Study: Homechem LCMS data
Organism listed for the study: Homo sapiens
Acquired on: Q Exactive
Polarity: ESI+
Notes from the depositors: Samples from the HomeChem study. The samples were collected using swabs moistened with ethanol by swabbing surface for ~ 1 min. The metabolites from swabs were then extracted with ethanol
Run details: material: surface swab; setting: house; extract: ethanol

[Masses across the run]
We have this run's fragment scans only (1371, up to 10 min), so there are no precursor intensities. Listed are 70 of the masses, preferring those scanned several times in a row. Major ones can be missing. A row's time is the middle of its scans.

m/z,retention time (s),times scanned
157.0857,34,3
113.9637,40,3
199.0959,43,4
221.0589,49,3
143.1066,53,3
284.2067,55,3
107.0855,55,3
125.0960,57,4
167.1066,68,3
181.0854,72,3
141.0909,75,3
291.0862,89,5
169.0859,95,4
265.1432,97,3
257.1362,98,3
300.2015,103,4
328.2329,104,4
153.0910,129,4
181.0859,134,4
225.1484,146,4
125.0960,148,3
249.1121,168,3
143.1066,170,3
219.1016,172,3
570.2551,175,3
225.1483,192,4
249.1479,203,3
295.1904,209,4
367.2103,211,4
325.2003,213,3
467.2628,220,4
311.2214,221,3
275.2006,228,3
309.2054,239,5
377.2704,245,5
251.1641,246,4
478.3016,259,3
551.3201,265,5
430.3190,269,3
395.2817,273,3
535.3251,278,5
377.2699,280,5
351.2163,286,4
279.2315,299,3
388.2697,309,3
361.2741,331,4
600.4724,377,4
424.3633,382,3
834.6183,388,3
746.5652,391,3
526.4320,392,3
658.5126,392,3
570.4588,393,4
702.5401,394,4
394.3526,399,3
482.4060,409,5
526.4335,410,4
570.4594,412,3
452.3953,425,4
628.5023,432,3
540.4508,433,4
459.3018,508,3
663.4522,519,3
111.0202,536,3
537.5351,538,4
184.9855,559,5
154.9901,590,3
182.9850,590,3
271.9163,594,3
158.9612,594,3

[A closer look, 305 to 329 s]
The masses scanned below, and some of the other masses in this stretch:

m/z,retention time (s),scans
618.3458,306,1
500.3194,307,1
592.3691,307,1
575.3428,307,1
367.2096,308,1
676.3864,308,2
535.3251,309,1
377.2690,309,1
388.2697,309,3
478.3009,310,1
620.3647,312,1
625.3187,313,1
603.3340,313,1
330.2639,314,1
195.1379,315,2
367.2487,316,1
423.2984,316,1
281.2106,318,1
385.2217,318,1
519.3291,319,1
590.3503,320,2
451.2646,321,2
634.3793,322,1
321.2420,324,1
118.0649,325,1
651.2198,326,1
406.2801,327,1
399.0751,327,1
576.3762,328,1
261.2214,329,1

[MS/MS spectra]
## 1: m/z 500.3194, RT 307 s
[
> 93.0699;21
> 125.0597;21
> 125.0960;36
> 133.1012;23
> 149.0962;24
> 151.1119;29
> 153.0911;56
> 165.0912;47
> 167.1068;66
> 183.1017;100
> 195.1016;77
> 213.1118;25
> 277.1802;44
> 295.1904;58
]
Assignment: Best ion formula, uncertain: C26H46NO8+. This scan alone may not settle the call.

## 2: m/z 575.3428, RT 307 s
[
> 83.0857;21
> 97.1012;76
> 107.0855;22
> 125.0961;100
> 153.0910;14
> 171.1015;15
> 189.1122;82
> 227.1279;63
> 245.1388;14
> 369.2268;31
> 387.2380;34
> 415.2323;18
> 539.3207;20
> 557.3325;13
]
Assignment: Peaks explained: 227.1279 C12H19O4+, 189.1122 C9H17O4+, 125.0961 C8H13O+, 97.1012 C7H13+. Best ion formula, uncertain: C29H51O11+.

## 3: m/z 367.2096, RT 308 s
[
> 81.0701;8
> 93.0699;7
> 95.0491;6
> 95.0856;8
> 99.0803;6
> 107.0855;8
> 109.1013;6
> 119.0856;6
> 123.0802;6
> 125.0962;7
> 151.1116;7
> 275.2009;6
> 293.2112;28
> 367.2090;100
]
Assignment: Likely formula C18H32O6 ([M+Na]+, ion C18H32NaO6+). This scan alone may not settle the call.

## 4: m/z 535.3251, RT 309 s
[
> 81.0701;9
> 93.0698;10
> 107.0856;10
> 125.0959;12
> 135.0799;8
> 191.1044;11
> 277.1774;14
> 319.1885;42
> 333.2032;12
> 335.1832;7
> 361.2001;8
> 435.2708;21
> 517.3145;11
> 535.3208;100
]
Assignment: Candidate ion formulas, none certain: C28H48NaO8+, score 0.35. Neutral losses: H2O to 517.3145. By mass alone: 125.0959 C8H13O+, 107.0856 C8H11+, 93.0698 C7H9+, 81.0701 C6H9+.

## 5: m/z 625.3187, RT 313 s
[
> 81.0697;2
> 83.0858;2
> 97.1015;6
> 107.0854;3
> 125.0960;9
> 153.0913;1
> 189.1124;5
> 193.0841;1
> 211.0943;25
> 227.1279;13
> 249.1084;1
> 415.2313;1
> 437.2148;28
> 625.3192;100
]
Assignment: Assigned product ions: 437.2148 C21H34NaO8+, 227.1279 C12H19O4+, 211.0943 C9H16NaO4+, 189.1124 C9H17O4+, 125.0960 C8H13O+, 97.1015 C7H13+. Best ion formula, uncertain: C30H50NaO12+.

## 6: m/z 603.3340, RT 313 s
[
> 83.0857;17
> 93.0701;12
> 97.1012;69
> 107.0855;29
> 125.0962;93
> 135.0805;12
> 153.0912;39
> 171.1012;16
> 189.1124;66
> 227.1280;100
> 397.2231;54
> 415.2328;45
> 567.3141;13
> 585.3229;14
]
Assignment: Peaks explained: 227.1280 C12H19O4+, 125.0962 C8H13O+. Best ion formula, uncertain: C30H51O12+.

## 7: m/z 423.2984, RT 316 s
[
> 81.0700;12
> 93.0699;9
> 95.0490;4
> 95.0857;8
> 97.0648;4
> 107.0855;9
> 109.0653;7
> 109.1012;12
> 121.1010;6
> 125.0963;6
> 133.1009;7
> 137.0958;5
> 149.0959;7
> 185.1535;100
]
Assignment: By mass alone: 109.1012 C8H13+, 107.0855 C8H11+, 95.0857 C7H11+, 93.0699 C7H9+, 81.0700 C6H9+.

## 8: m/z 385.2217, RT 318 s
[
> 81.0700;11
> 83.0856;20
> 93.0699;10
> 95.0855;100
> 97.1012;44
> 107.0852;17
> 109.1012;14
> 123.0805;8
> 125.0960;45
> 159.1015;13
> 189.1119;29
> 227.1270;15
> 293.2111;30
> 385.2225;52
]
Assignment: Candidate ion formulas, none certain: C20H33O7+, score 0.84. By mass alone: 125.0960 C8H13O+, 107.0852 C8H11+, 97.1012 C7H13+, 95.0855 C7H11+, 83.0856 C6H11+.

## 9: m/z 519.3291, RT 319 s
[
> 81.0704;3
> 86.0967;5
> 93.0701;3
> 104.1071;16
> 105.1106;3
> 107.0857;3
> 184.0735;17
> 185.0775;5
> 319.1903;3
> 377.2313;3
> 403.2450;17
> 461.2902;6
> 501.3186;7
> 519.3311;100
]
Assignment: Neutral losses: H2O to 501.3186. By mass alone: 107.0857 C8H11+, 104.1071 C5H14NO+, 93.0701 C7H9+, 86.0967 C5H12N+, 81.0704 C6H9+.

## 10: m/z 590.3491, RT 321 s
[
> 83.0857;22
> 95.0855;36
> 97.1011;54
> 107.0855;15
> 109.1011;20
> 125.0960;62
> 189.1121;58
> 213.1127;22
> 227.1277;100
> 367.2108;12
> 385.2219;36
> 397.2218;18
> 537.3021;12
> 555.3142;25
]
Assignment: By mass alone: 125.0960 C8H13O+, 109.1011 C8H13+, 97.1011 C7H13+, 95.0855 C7H11+, 83.0857 C6H11+.

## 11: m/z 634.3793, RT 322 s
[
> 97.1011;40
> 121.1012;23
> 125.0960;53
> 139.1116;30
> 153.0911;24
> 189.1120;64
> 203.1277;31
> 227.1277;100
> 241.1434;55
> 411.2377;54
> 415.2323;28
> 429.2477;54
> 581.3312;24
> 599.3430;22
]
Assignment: Peaks explained: 227.1277 C12H19O4+, 189.1120 C9H17O4+. Best ion formula, uncertain: C31H56NO12+.

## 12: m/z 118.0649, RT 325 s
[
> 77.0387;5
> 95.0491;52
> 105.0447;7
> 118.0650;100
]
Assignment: Best ion formula, uncertain: C8H8N+.

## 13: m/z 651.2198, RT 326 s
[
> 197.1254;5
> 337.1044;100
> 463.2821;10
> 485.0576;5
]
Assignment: Best ion formula, uncertain: C36H36NaO10+.

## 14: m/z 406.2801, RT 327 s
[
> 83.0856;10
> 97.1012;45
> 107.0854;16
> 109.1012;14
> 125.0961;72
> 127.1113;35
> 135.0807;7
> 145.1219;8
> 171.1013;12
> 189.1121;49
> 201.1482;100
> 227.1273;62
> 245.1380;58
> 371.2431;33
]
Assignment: Assigned ions: 245.1380 C12H21O5+, 201.1482 C11H21O3+, 189.1121 C9H17O4+, 127.1113 C8H15O+, 125.0961 C8H13O+, 97.1012 C7H13+. Best ion formula, uncertain: C20H40NO7+.

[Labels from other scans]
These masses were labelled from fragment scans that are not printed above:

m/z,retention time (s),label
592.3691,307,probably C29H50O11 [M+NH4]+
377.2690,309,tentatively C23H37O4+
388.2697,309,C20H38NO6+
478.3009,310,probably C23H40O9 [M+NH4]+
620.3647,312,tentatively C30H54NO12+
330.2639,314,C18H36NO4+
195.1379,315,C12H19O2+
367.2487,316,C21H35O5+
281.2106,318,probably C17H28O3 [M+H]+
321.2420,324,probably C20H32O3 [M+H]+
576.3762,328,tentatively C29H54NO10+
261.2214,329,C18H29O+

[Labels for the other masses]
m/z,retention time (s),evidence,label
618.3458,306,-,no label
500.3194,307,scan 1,tentatively C26H46NO8+
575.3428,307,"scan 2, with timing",probably [M+H]+ of the molecule that gives 592.3691 (C29H50O11)
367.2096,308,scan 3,probably C18H32O6 [M+Na]+
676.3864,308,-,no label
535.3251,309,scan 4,no label
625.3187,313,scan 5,tentatively C30H50NaO12+
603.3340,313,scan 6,tentatively C30H51O12+
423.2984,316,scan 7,no label
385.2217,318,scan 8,no label
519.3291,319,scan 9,no label
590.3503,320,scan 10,no label
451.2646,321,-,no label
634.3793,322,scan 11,tentatively C31H56NO12+
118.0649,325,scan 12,tentatively C8H8N+
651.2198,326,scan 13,tentatively C36H36NaO10+
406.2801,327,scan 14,tentatively C20H40NO7+
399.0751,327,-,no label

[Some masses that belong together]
- At 307 s, 2 masses probably come from one molecule, C29H50O11: 592.3691 [M+NH4]+ and 575.3428 [M+H]+.